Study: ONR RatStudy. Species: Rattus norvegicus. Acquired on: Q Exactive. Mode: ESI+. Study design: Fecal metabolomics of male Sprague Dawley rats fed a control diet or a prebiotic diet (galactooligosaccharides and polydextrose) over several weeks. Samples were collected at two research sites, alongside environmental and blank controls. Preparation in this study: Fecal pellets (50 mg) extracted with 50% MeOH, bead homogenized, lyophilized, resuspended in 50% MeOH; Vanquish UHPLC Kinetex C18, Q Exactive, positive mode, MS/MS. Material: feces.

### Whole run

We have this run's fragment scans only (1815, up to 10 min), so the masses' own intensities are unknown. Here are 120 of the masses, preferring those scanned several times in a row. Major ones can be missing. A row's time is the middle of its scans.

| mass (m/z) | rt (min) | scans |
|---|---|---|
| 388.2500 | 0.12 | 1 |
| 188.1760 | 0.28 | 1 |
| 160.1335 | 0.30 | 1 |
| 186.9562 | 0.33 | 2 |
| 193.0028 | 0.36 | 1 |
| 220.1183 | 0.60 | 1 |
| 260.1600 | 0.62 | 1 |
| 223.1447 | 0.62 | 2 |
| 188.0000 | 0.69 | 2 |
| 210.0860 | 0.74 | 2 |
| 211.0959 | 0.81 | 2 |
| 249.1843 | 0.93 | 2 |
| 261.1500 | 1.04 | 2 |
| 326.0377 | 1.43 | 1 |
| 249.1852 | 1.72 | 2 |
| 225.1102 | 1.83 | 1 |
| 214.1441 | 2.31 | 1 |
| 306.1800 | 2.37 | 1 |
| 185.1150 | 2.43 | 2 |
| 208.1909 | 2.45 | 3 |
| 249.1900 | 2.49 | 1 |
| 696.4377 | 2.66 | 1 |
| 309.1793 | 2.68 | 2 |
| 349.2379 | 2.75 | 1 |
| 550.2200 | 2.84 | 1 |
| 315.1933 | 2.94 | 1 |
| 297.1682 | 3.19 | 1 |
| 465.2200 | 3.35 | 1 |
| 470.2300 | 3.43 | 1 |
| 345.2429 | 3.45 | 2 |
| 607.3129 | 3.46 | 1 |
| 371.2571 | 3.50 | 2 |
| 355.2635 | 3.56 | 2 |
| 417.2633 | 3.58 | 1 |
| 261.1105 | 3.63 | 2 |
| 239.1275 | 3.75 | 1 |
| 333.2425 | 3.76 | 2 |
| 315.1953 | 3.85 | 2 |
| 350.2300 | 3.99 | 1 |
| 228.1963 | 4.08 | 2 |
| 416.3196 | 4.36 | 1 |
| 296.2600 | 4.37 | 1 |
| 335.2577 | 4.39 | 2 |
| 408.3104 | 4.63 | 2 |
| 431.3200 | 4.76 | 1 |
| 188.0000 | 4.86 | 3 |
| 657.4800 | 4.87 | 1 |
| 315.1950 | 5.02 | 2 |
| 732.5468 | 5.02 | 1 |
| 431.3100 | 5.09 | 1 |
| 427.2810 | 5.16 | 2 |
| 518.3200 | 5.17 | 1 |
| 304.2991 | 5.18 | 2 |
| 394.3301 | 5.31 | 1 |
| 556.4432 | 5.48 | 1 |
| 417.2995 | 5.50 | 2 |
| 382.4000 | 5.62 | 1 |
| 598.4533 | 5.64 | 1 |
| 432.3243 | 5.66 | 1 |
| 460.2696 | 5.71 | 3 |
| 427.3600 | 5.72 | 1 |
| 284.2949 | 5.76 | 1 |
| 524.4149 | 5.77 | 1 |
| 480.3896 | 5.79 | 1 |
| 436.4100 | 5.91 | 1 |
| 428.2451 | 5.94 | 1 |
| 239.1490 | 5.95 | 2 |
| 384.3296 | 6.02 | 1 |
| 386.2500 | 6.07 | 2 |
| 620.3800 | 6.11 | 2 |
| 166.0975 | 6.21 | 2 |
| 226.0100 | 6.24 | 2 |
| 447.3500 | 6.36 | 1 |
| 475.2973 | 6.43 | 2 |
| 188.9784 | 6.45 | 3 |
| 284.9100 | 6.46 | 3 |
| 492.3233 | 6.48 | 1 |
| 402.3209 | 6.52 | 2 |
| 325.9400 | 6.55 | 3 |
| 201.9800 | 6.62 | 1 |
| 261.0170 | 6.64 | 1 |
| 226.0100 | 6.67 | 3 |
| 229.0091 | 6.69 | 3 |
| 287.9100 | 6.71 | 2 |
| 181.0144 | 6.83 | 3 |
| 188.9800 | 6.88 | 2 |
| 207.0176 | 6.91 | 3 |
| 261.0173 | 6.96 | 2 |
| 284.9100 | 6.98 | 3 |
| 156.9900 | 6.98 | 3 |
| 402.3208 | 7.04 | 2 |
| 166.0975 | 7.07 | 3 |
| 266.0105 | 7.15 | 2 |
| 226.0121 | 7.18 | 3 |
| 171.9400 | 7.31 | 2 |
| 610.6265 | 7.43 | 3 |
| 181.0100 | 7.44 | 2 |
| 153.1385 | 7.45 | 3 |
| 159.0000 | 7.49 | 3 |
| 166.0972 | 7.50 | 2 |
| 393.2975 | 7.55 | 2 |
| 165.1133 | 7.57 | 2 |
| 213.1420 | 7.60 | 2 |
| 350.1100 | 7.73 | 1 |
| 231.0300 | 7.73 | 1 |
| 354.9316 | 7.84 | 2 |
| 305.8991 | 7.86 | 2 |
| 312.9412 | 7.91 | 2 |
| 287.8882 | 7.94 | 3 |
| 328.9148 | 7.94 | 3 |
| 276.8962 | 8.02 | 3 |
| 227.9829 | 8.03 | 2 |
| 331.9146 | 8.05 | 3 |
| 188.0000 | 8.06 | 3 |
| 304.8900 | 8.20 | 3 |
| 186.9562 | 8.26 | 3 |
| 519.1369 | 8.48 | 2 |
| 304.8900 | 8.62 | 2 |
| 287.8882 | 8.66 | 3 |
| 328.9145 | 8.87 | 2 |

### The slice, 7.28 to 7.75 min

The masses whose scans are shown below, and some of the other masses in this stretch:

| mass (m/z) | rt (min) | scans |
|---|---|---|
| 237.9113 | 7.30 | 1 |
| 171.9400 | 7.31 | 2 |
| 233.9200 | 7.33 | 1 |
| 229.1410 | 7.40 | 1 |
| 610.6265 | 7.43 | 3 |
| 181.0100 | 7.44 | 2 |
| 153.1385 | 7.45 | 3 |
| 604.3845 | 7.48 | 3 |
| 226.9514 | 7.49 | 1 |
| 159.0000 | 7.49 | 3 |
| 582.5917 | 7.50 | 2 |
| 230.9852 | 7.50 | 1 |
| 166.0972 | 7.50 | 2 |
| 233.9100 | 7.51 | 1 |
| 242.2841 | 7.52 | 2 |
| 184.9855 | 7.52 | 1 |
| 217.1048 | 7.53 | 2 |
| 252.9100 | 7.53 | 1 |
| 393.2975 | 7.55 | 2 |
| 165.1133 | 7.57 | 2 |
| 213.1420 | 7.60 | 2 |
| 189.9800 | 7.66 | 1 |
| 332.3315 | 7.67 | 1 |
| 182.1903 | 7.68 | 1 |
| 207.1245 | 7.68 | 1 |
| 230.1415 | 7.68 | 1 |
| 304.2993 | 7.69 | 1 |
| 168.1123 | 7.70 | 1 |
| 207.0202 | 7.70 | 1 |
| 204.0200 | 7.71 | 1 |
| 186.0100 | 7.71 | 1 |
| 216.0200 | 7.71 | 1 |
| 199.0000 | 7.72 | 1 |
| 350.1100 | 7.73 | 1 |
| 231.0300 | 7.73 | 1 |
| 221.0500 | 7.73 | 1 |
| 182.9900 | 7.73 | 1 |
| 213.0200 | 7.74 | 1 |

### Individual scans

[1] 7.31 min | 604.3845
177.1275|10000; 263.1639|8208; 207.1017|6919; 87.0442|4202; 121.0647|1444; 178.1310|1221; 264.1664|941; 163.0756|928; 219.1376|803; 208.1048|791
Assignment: [M+NH4]+ of C34H50O8, probably Cc1cc(CCC(=O)OCCOCCOCCOC(=O)CCc2cc(C)c(O)c(C(C)(C)C)c2)cc(C(C)(C)C)c1O. (p = 0.85). Class: Benzene and substituted derivatives.
Peaks:
  87.0442 = C4H7O2+
  121.0647 = C8H9O+
  163.0756 = C10H11O2+
  177.1275 = C12H17O+ (*Cc1cc(C)c(O)c(C(C)(C)C)c1)
  207.1017 = C12H15O3+
  219.1376 = C14H19O2+ (*C(=O)CCc1cc(C)c(O)c(C(C)(C)C)c1)
  263.1639 = C16H23O3+ (*CCOC(=O)CCc1cc(C)c(O)c(C(C)(C)C)c1)
Ranked candidates for C34H50O8 [M+NH4]+:
  Cc1cc(CCC(=O)OCCOCCOCCOC(=O)CCc2cc(C)c(O)c(C(C)(C)C)c2)cc(C(C)(C)C)c1O, p=0.85
  none of these, p=0.15

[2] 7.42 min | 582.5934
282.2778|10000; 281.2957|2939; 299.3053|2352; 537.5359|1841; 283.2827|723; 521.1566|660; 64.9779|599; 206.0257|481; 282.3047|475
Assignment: Likely N-[2-(hexadecanoylamino)ethyl]octadecanamide, CCCCCCCCCCCCCCCCCC(=O)NCCNC(=O)CCCCCCCCCCCCCCC or a close isomer (C36H72N2O2, [M+NH4]+). (p = 0.70).
Peaks:
  281.2957 = C18H37N2+
  282.2778 = C18H36NO+
  299.3053 = C18H39N2O+
  537.5359 = C34H69N2O2+ (C2H7N lost)

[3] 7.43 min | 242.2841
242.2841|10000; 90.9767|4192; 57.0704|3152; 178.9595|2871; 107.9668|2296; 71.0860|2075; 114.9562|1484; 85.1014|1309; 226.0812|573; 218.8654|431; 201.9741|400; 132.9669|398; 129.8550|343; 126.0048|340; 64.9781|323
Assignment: The ion is C16H36N+.

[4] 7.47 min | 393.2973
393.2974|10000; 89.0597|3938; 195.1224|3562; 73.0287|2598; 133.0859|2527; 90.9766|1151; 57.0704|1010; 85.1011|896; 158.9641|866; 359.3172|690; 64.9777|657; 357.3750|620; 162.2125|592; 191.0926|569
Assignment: Tentative composition C22H42NaO4+. (p = 0.51).
Peaks:
  57.0704 = C4H9+
  73.0287 = C3H5O2+
  85.1011 = C6H13+
  393.2974 = C22H42NaO4+ (precursor)

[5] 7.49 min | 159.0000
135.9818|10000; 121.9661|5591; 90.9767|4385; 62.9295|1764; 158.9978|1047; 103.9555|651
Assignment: Reads as inorganic or metal-containing ion. (p = 0.80)

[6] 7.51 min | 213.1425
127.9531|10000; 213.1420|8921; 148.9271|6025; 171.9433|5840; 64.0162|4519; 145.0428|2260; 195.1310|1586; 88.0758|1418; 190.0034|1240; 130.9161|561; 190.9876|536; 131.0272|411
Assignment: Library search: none. No confident formula. Mass differences fit H2O to 195.1310.

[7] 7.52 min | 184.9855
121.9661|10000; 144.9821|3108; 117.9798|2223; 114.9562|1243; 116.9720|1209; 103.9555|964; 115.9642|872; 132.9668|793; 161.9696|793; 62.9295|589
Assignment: Reads as inorganic or metal-containing ion. (p = 0.80)

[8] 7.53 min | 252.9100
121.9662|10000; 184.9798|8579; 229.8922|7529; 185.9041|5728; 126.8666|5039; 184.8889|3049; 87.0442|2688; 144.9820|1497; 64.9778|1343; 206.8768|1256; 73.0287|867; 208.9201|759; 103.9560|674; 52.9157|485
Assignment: Reads as inorganic or metal-containing ion. (p = 0.80)

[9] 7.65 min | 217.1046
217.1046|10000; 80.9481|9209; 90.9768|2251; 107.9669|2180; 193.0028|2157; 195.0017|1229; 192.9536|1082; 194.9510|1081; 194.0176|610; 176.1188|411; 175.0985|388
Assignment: Reads as inorganic or metal-containing ion. A better scan would help confirm this. (p = 0.76)

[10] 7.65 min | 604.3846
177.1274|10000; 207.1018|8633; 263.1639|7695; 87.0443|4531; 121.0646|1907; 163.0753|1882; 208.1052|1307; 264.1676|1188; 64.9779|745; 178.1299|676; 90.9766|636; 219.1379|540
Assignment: [M+NH4]+ of C34H50O8, probably Cc1cc(CCC(=O)OCCOCCOCCOC(=O)CCc2cc(C)c(O)c(C(C)(C)C)c2)cc(C(C)(C)C)c1O. (p = 0.85). Class: Benzene and substituted derivatives.
Peaks:
  87.0443 = C4H7O2+
  121.0646 = C8H9O+
  163.0753 = C10H11O2+
  177.1274 = C12H17O+ (*Cc1cc(C)c(O)c(C(C)(C)C)c1)
  207.1018 = C12H15O3+
  219.1379 = C14H19O2+ (*C(=O)CCc1cc(C)c(O)c(C(C)(C)C)c1)
  263.1639 = C16H23O3+ (*CCOC(=O)CCc1cc(C)c(O)c(C(C)(C)C)c1)
Ranked candidates for C34H50O8 [M+NH4]+:
  Cc1cc(CCC(=O)OCCOCCOCCOC(=O)CCc2cc(C)c(O)c(C(C)(C)C)c2)cc(C(C)(C)C)c1O, p=0.85
  none of these, p=0.15

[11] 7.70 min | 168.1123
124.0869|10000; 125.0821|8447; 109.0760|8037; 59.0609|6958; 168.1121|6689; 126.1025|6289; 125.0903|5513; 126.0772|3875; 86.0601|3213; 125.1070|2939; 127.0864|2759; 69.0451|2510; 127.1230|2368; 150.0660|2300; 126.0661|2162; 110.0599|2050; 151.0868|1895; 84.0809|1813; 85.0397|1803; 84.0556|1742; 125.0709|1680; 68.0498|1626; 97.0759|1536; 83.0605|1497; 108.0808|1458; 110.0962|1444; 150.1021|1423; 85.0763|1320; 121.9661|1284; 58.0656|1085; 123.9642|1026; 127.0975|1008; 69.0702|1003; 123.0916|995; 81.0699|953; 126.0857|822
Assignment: Ion C8H14N3O+, likely [M+H]+ of C8H13N3O; structure open. (p = 0.82).
Peaks:
  58.0656 = C3H8N+
  59.0609 = C2H7N2+
  68.0498 = C4H6N+
  69.0451 = C3H5N2+ (C5H9NO lost)
  69.0702 = C5H9+ (C3H5N3O lost)
  81.0699 = C6H9+ (C2H5N3O lost)
  83.0605 = C4H7N2+ (C4H7NO lost)
  84.0556 = C3H6N3+ (C5H8O lost)
  84.0809 = C5H10N+ (C3H4N2O lost)
  85.0397 = C3H5N2O+ (C5H9N lost)
  85.0763 = C4H9N2+ (C4H5NO lost)
  86.0601 = C4H8NO+ (C4H6N2 lost)
  97.0759 = C5H9N2+ (C3H5NO lost)
  108.0808 = C7H10N+ (CH4N2O lost)
  109.0760 = C6H9N2+ (C2H5NO lost)
  110.0599 = C6H8NO+ (C2H6N2 lost)
  110.0962 = C7H12N+ (CH2N2O lost)
  123.0916 = C7H11N2+ (CH3NO lost)
  124.0869 = C6H10N3+ (C2H4O lost)
  125.0709 = C6H9N2O+ (C2H5N lost)
  125.1070 = C7H13N2+ (HNCO lost)
  126.0661 = C5H8N3O+ (C3H6 lost)
  126.1025 = C6H12N3+ (C2H2O lost)
  127.0864 = C6H11N2O+ (C2H3N lost)
  150.1021 = C8H12N3+ (H2O lost)
  151.0868 = C8H11N2O+ (NH3 lost)
  168.1121 = C8H14N3O+ (precursor)

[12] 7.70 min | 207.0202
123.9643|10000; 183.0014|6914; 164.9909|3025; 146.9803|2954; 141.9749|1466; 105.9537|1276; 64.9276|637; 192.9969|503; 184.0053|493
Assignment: Reads as inorganic or metal-containing ion. A better scan would help confirm this. (p = 0.78)

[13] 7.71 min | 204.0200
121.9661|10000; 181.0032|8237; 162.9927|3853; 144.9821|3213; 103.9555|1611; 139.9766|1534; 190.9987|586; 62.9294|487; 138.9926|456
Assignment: Reads as metal adduct ion. (p = 0.71)

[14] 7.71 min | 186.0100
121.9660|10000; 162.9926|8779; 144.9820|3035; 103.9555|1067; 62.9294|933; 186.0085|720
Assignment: Reads as inorganic or metal-containing ion. (p = 0.80)

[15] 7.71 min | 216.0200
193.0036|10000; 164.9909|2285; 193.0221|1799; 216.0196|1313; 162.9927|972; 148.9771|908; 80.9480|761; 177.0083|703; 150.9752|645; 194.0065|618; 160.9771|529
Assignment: Reads as inorganic or metal-containing ion. A better scan would help confirm this. (p = 0.75)

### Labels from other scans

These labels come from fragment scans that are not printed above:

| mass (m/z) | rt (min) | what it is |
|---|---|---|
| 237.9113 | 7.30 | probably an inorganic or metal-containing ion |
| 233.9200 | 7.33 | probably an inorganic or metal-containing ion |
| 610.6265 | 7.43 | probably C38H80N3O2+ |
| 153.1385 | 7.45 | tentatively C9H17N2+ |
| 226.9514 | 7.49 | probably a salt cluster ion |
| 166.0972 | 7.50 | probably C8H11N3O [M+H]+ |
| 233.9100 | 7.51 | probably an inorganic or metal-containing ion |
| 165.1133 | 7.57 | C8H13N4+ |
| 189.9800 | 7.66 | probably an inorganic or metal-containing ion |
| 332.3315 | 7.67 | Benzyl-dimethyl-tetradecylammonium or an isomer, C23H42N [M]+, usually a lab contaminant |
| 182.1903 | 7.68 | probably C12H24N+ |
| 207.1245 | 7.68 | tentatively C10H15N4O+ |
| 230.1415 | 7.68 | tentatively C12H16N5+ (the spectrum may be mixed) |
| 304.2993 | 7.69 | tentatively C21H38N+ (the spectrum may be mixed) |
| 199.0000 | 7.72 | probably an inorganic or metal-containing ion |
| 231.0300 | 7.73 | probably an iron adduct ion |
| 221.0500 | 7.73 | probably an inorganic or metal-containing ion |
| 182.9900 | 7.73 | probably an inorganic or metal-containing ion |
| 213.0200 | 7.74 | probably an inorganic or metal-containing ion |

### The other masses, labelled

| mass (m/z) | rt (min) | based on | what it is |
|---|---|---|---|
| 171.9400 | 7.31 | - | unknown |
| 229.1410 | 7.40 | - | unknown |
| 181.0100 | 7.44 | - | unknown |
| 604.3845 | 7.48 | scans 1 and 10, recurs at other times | likely Cc1cc(CCC(=O)OCCOCCOCCOC(=O)CCc2cc(C)c(O)c(C(C)(C)C)c2)cc(C(C)(C)C)c1O, C34H50O8 [M+NH4]+, usually a lab contaminant (perhaps background, or a peak's tail) |
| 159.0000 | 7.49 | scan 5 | probably an inorganic or metal-containing ion |
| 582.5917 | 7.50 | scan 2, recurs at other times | likely N-[2-(hexadecanoylamino)ethyl]octadecanamide or an isomer, C36H72N2O2 [M+NH4]+, usually a lab contaminant (perhaps background, or a peak's tail) |
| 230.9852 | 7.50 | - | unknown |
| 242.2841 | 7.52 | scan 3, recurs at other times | probably C16H36N+ (perhaps background, or a peak's tail) |
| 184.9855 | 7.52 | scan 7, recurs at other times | probably an inorganic or metal-containing ion (perhaps background, or a peak's tail) |
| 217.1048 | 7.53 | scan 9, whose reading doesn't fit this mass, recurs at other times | unknown (perhaps background, or a peak's tail) |
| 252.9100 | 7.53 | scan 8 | probably an inorganic or metal-containing ion |
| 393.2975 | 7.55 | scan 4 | tentatively C22H42NaO4+ |
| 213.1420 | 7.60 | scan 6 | unknown |
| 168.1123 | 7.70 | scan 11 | probably C8H13N3O [M+H]+ |
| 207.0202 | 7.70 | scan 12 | probably an inorganic or metal-containing ion |
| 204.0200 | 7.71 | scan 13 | probably a metal adduct ion |
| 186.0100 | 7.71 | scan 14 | probably an inorganic or metal-containing ion |
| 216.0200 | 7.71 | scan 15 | probably an inorganic or metal-containing ion |
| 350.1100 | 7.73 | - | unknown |